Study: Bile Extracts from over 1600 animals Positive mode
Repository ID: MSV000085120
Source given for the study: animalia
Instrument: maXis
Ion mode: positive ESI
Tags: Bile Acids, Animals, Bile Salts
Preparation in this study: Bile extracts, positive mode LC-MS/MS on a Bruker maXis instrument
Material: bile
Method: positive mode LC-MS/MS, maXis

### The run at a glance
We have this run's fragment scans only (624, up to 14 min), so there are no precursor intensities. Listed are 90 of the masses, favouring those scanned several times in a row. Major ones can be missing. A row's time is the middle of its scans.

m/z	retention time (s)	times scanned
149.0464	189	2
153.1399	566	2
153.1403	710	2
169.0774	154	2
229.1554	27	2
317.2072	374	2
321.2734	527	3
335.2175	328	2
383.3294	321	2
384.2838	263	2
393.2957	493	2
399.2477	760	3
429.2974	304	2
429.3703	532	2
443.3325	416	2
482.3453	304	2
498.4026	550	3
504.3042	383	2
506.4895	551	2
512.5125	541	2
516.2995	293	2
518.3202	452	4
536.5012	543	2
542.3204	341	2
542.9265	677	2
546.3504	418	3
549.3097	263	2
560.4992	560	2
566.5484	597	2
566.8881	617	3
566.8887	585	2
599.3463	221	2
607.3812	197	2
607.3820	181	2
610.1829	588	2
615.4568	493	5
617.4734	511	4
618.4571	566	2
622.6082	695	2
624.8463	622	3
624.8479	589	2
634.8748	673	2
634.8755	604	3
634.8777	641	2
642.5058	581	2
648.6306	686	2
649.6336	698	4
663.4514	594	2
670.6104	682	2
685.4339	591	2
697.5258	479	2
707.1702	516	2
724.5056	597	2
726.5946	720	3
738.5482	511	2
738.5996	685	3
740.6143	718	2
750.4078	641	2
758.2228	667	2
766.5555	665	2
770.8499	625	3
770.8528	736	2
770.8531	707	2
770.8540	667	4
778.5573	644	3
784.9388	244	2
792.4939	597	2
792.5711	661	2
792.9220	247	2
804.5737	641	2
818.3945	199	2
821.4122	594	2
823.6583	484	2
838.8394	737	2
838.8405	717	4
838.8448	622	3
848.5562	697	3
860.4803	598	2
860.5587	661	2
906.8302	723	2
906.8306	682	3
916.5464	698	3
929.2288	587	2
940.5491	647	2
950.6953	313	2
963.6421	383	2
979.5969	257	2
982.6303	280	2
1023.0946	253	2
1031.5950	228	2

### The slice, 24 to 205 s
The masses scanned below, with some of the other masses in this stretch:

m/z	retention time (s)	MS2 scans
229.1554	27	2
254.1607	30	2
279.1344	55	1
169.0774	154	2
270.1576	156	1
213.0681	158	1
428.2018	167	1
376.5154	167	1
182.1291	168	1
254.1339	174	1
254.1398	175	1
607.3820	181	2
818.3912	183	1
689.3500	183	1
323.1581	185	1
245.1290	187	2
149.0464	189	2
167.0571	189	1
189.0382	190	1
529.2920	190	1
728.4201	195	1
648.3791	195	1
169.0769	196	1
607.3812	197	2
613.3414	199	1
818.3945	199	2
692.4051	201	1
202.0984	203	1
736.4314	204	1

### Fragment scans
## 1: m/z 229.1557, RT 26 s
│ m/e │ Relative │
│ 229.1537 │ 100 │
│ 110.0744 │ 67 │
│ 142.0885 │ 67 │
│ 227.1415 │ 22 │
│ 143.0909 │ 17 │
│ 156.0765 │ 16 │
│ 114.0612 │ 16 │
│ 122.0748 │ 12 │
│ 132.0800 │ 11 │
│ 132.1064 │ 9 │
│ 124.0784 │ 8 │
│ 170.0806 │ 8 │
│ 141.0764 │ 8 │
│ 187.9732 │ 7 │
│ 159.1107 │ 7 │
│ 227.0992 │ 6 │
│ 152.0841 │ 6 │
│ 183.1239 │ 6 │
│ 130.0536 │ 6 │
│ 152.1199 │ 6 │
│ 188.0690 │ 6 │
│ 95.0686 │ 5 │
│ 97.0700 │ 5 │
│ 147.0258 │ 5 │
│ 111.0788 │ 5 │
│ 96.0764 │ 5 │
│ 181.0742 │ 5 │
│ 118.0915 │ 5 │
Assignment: Tentative composition C11H21N2O3+. A better scan would help confirm this. Much of the strong signal is not assigned to this ion.

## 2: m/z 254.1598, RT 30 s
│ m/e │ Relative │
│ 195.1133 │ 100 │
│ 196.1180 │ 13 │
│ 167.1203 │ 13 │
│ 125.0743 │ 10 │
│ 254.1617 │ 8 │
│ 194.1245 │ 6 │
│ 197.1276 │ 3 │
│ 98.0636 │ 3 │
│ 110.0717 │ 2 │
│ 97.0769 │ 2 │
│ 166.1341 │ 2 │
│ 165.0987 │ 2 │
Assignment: Tentatively Verpacamide A, NC(N)=NCCCC1NC(=O)C2CCCN2C1=O or a related isomer (C11H19N5O2, [M+H]+). A better scan would help confirm this. (p = 0.57).
Fragment ions:
- 195.1133 C10H15N2O2+
- 254.1617 C11H20N5O2+ (precursor)

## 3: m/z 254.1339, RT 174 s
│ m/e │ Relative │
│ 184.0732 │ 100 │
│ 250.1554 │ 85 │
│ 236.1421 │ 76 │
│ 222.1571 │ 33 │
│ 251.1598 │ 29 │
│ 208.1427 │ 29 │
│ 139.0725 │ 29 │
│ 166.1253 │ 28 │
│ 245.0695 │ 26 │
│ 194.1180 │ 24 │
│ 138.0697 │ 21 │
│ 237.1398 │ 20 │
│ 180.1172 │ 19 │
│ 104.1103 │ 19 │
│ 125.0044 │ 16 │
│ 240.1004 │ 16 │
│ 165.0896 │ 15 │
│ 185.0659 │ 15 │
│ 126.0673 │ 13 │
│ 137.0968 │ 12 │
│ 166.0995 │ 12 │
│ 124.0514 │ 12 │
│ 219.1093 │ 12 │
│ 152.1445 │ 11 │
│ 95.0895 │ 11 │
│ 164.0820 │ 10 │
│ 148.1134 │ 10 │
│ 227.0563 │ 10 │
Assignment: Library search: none. No confident formula. Low-mass fragments fit 152.1445 C10H18N+, 148.1134 C10H14N+.

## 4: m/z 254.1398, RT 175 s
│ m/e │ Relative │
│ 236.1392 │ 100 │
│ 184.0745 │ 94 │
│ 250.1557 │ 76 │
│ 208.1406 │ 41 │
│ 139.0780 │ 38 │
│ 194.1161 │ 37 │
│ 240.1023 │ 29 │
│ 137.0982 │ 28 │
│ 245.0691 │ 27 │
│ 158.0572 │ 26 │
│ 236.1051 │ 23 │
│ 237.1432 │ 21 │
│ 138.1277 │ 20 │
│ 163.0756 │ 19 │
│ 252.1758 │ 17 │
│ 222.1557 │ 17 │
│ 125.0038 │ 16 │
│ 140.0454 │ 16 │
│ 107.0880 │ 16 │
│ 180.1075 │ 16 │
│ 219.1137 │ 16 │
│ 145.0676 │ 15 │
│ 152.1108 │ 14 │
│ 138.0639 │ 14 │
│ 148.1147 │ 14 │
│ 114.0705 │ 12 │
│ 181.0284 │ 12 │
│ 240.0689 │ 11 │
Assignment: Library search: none. No confident formula. Low-mass fragments fit 138.1277 C9H16N+.

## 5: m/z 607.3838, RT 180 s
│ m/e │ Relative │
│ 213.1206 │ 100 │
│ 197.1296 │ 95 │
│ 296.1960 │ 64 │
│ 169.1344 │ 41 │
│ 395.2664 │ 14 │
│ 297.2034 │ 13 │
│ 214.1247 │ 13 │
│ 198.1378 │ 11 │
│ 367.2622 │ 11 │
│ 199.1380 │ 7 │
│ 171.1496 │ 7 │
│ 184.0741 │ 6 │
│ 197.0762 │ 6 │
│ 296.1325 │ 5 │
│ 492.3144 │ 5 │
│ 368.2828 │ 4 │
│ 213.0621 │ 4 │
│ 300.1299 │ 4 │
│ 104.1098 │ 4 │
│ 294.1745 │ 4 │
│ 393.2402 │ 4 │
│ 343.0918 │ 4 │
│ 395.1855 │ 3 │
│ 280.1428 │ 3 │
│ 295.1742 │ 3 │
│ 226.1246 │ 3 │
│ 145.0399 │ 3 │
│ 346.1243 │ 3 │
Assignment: Tentative composition C30H51N6O7+. A better scan would help confirm this. (p = 0.73).
Structure candidates for C30H50N6O7 [M+H]+, most likely first:
- CC(C)C(NC(=O)C1CCCN1)C(=O)NC(C(=O)NC(C(=O)N1CCCC1C(=O)N1CCCC1C(=O)O)C(C)C)C(C)C 0.40
- CC(C)C(N)C(=O)N1CCCC1C(=O)NC(C(=O)NC(C(=O)N1CCCC1C(=O)N1CCCC1C(=O)O)C(C)C)C(C)C (in silico) 0.03
- not listed 0.57
Fragment ions:
- 169.1344 C9H17N2O+
- 171.1496 C9H19N2O+
- 197.0762 C5H13N2O6+
- 197.1296 C10H17N2O2+
- 213.0621 C7H9N4O4+
- 213.1206 C5H17N4O5+
- 296.1960 C15H26N3O3+
- 492.3144 C25H42N5O5+

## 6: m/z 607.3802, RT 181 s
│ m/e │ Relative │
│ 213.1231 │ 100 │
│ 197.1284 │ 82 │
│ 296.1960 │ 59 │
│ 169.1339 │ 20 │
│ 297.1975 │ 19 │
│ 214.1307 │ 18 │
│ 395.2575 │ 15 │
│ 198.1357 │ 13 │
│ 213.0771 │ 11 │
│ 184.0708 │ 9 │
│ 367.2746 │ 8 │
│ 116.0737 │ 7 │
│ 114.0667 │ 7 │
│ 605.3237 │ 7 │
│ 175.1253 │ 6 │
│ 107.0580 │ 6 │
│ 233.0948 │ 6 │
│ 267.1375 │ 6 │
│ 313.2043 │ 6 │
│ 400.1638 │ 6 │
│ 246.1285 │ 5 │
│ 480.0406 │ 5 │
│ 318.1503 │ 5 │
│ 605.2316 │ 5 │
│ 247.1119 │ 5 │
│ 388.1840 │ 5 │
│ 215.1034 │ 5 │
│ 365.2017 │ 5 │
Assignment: Tentatively CC(C)C(NC(=O)C1CCCN1)C(=O)NC(C(=O)NC(C(=O)N1CCCC1C(=O)N1CCCC1C(=O)O)C(C)C)C(C)C or a related isomer (C30H50N6O7, [M+H]+). (p = 0.50).
Structure candidates for C30H50N6O7 [M+H]+, most likely first:
- CC(C)C(NC(=O)C1CCCN1)C(=O)NC(C(=O)NC(C(=O)N1CCCC1C(=O)N1CCCC1C(=O)O)C(C)C)C(C)C 0.40
- not listed 0.60
Fragment ions:
- 114.0667 C4H8N3O+
- 169.1339 C9H17N2O+
- 184.0708 C7H10N3O3+
- 197.1284 C10H17N2O2+
- 198.1357 C8H16N5O+
- 213.1231 C10H17N2O3+
- 214.1307 C8H16N5O2+
- 246.1285 C18H16N+
- 247.1119 C18H15O+
- 296.1960 C15H26N3O3+
- 313.2043 C18H25N4O+
- 318.1503 C21H20NO2+
- 365.2017 C14H29N4O7+
- 367.2746 C24H35N2O+

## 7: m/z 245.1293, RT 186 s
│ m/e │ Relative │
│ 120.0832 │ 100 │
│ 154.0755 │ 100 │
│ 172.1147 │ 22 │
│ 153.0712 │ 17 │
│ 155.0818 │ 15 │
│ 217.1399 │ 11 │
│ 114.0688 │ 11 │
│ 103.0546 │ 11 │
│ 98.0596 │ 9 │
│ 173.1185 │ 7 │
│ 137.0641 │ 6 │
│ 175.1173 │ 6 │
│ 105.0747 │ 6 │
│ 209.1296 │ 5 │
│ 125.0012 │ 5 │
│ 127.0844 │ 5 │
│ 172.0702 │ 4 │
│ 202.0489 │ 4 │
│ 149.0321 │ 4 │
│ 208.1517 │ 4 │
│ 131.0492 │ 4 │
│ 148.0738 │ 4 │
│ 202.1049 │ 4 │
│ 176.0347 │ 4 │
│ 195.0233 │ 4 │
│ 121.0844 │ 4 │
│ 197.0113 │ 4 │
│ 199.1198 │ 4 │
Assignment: The ion is C14H17N2O2+. A better scan would help confirm this. Much of the strong signal is not assigned to this ion.

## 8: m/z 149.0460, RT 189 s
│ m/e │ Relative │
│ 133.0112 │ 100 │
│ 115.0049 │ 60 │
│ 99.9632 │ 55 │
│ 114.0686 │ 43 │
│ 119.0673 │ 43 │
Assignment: Tentative composition C6H13S2+. A better scan would help confirm this. Much of the strong signal is not assigned to this ion.

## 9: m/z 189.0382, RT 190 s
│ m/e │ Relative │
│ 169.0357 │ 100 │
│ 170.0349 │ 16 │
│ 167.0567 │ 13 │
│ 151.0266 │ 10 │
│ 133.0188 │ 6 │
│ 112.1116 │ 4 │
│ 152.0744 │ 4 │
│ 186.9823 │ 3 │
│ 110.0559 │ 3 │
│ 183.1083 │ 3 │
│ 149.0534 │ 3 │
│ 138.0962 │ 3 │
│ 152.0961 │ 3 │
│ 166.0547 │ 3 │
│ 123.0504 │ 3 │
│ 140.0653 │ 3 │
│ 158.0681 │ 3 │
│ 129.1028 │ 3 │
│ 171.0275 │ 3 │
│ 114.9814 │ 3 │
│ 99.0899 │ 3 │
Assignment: Tentative composition C6H6N4NaO2+. This ion alone may not settle the call. Much of the strong signal is not assigned to this ion.

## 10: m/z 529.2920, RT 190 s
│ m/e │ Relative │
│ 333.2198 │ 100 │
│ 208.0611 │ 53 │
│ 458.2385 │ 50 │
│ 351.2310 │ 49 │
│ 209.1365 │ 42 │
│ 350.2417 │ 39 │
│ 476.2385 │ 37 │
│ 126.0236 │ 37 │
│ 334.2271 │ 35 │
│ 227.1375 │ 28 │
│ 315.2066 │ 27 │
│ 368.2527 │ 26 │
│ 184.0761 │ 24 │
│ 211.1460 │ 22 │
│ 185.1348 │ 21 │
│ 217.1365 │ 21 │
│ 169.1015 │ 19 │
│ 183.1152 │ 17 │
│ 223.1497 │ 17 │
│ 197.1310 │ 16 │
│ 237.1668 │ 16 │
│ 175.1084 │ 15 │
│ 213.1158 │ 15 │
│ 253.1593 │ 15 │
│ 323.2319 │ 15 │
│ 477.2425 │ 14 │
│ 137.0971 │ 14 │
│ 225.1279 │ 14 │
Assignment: C26H45N2O7S+; most likely C26H41NO7S as [M+NH4]+. No structure assigned. (p = 0.86). Class: Steroids and steroid derivatives.
Fragment ions:
- 137.0971 C9H13O+
- 169.1015 C13H13+
- 175.1084 C7H15N2O3+
- 184.0761 C12H10NO+
- 185.1348 C11H21S+
- 197.1310 C15H17+
- 208.0611 C10H10NO4+
- 209.1365 C13H21S+
- 211.1460 C11H19N2O2+
- 217.1365 C10H21N2OS+
- 223.1497 C17H19+
- 227.1375 C11H19N2O3+
- 237.1668 C15H25S+
- 315.2066 C19H27N2O2+
- 323.2319 C18H31N2O3+
- 458.2385 C26H36NO4S+

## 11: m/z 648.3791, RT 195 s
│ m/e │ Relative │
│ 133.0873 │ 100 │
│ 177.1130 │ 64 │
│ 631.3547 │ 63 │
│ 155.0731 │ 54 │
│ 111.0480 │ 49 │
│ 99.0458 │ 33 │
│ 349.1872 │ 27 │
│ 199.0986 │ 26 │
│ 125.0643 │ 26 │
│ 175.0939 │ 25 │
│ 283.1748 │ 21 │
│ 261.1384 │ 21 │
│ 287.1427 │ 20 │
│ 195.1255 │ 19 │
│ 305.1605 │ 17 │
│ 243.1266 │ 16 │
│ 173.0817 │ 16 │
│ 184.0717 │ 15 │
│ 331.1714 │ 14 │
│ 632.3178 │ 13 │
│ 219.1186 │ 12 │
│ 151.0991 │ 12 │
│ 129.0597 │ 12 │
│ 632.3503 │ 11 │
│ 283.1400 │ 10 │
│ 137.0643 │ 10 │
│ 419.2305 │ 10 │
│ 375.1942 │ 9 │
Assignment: Tentative composition C28H58NO15+. (p = 0.78).
Fragment ions:
- 133.0873 C6H13O3+
- 173.0817 C8H13O4+
- 177.1130 C8H17O4+
- 219.1186 C17H15+
- 283.1400 C11H23O8+
- 283.1748 C12H27O7+
- 287.1427 C21H19O+
- 305.1605 C14H25O7+
- 331.1714 C23H23O2+
- 349.1872 C16H29O8+
- 631.3547 C28H55O15+
- 632.3503 C27H54NO15+

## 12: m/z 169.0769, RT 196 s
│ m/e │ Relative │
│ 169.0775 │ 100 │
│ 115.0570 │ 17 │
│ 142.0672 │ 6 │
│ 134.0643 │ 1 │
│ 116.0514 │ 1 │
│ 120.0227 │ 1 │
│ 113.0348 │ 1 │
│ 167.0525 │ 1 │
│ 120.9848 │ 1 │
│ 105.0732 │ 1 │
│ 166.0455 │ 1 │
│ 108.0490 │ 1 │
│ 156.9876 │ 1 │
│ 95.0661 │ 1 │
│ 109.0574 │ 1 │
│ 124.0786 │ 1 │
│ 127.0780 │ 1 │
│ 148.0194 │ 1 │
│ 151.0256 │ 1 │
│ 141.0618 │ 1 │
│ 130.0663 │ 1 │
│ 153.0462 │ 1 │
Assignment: The ion is C11H9N2+. A better scan would help confirm this.

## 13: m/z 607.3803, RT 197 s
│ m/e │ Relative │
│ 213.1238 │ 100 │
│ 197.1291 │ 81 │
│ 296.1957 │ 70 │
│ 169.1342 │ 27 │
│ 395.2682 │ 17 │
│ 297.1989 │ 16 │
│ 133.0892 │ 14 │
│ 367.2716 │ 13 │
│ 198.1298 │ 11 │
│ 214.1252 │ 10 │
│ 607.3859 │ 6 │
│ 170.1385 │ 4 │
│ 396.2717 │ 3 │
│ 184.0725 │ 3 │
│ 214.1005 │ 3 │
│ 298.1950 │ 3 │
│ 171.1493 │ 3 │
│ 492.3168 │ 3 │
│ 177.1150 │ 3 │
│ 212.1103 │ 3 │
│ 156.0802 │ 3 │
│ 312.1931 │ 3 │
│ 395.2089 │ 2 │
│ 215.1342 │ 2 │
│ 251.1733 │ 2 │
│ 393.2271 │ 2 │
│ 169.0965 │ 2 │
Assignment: Tentatively CC(C)C(NC(=O)C1CCCN1)C(=O)NC(C(=O)NC(C(=O)N1CCCC1C(=O)N1CCCC1C(=O)O)C(C)C)C(C)C or a related isomer (C30H50N6O7, [M+H]+). (p = 0.63). Class: Polypeptides.
Fragment ions:
- 169.1342 C9H17N2O+
- 197.1291 C10H17N2O2+
- 213.1238 C10H17N2O3+
- 607.3859 C30H51N6O7+ (precursor)

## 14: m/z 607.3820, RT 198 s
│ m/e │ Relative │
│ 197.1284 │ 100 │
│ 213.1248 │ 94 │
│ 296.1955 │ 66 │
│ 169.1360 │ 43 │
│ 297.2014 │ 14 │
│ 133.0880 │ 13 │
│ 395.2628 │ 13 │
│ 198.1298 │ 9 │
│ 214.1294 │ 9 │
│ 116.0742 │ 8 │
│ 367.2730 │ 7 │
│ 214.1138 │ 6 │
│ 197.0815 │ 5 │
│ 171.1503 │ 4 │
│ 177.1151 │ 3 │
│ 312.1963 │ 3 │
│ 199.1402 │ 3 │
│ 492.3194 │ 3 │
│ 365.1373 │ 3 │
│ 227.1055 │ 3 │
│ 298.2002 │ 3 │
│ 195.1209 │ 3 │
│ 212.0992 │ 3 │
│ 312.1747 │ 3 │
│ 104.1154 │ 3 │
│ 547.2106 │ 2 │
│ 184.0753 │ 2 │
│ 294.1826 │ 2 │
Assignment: Tentatively CC(C)C(NC(=O)C1CCCN1)C(=O)NC(C(=O)NC(C(=O)N1CCCC1C(=O)N1CCCC1C(=O)O)C(C)C)C(C)C or a related isomer (C30H50N6O7, [M+H]+). (p = 0.62). Class: Polypeptides.
Fragment ions:
- 171.1503 C9H19N2O+
- 197.1284 C10H17N2O2+
- 213.1248 C10H17N2O3+

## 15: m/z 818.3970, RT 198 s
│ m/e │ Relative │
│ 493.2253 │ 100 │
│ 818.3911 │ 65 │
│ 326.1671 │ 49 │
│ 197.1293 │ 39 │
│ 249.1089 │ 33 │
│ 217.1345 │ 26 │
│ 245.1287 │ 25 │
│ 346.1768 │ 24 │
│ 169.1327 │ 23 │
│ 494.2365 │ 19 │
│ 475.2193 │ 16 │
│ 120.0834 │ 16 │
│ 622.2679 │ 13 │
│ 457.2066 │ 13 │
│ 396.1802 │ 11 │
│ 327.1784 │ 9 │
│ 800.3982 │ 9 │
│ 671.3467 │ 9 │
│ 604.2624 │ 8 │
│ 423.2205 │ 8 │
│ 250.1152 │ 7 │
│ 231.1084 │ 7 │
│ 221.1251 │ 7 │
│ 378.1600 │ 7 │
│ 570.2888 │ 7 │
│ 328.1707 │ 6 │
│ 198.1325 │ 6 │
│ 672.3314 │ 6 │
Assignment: C38H56N7O13+; most likely C38H55N7O13 as [M+H]+. No structure assigned. (p = 0.79).
Structure candidates for C38H55N7O13 [M+H]+, most likely first:
- CC(C)C(NC(=O)C1CCCN1)C(=O)NC(CCC(=O)O)C(=O)N1CCCC1C(=O)NC(Cc1ccccc1)C(=O)NC(C(=O)NC(CCC(=O)O)C(=O)O)C(C)O (in silico) 0.18
- not listed 0.82
Fragment ions:
- 169.1327 C9H17N2O+
- 197.1293 C10H17N2O2+
- 217.1345 C13H17N2O+
- 221.1251 C7H17N4O4+
- 231.1084 C8H15N4O4+
- 245.1287 C14H17N2O2+
- 818.3911 C38H56N7O13+ (precursor)

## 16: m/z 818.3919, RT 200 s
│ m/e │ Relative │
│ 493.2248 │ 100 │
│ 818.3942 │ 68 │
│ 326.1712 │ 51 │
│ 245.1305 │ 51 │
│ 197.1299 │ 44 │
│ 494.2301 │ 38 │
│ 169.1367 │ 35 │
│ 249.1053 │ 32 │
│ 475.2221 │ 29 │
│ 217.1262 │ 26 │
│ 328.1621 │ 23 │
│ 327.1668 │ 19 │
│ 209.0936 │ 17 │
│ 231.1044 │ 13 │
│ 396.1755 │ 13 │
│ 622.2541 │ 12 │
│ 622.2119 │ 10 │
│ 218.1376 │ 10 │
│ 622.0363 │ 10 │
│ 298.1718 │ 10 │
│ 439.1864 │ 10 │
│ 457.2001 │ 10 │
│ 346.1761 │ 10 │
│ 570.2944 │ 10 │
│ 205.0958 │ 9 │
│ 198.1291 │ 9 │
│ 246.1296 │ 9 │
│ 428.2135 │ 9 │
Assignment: C38H56N7O13+; most likely C38H55N7O13 as [M+H]+. No structure assigned. (p = 0.80).
Structure candidates for C38H55N7O13 [M+H]+, most likely first:
- CC(C)C(NC(=O)C1CCCN1)C(=O)NC(CCC(=O)O)C(=O)N1CCCC1C(=O)NC(Cc1ccccc1)C(=O)NC(C(=O)NC(CCC(=O)O)C(=O)O)C(C)O (in silico) 0.19
- not listed 0.81
Fragment ions:
- 197.1299 C10H17N2O2+
- 198.1291 C14H16N+
- 209.0936 C10H13N2O3+
- 245.1305 C14H17N2O2+
- 298.1718 C9H24N5O6+
- 622.2119 C25H32N7O12+
- 818.3942 C38H56N7O13+ (precursor)

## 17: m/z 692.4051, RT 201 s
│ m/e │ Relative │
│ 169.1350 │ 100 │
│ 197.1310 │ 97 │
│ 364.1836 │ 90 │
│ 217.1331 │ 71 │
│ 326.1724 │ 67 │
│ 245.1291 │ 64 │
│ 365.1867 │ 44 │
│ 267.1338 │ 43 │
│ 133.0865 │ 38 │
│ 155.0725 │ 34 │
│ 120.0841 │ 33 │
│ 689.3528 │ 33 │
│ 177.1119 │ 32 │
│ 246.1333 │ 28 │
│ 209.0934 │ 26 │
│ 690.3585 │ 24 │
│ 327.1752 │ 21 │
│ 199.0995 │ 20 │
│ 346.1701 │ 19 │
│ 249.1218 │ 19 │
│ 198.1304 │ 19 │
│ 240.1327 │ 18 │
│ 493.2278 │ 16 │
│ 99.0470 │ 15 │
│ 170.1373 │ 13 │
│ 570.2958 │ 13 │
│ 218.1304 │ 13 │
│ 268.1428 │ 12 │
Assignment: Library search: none. No confident formula. Low-mass fragments fit 169.1350 C9H17N2O+.

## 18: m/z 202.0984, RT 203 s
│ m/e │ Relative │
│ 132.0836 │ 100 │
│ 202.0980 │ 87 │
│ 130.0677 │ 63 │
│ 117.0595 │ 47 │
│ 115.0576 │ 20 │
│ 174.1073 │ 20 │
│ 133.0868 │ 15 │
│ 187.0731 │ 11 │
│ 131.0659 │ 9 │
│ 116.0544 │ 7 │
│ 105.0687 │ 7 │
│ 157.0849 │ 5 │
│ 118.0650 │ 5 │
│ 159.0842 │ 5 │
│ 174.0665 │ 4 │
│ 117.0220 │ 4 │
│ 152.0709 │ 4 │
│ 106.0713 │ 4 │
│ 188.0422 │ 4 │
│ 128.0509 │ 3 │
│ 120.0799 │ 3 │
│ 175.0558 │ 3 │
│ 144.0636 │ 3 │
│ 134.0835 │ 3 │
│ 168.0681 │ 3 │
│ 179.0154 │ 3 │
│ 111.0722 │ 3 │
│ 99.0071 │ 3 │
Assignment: Tentative composition C11H12N3O+. A better scan would help confirm this. Much of the strong signal is not assigned to this ion.

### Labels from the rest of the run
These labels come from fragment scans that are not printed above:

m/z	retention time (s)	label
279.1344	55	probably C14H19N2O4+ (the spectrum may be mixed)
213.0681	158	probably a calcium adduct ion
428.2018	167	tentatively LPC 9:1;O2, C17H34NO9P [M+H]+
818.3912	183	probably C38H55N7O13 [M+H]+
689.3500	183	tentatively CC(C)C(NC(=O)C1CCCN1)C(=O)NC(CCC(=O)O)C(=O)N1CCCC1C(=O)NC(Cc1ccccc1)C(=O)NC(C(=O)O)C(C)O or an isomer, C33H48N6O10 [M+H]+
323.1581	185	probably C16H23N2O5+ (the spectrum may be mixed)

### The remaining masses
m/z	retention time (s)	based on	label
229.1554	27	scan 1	tentatively C11H21N2O3+ (the spectrum may be mixed)
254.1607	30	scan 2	tentatively Verpacamide A or an isomer, C11H19N5O2 [M+H]+
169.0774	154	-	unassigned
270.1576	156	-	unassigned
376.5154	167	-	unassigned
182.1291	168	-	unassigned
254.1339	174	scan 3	unassigned
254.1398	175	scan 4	unassigned
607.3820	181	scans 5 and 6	tentatively CC(C)C(NC(=O)C1CCCN1)C(=O)NC(C(=O)NC(C(=O)N1CCCC1C(=O)N1CCCC1C(=O)O)C(C)C)C(C)C or an isomer, C30H50N6O7 [M+H]+
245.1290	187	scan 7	probably C14H17N2O2+ (the spectrum may be mixed)
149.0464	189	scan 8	tentatively C6H13S2+ (the spectrum may be mixed)
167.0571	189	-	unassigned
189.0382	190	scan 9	tentatively C6H6N4NaO2+ (the spectrum may be mixed)
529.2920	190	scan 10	probably C26H41NO7S [M+NH4]+
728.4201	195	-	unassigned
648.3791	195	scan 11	tentatively C28H58NO15+
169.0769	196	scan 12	probably C11H9N2+
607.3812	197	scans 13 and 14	tentatively CC(C)C(NC(=O)C1CCCN1)C(=O)NC(C(=O)NC(C(=O)N1CCCC1C(=O)N1CCCC1C(=O)O)C(C)C)C(C)C or an isomer, C30H50N6O7 [M+H]+
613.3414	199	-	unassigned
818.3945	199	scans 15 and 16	probably C38H55N7O13 [M+H]+
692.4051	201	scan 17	unassigned
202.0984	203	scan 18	tentatively C11H12N3O+ (the spectrum may be mixed)
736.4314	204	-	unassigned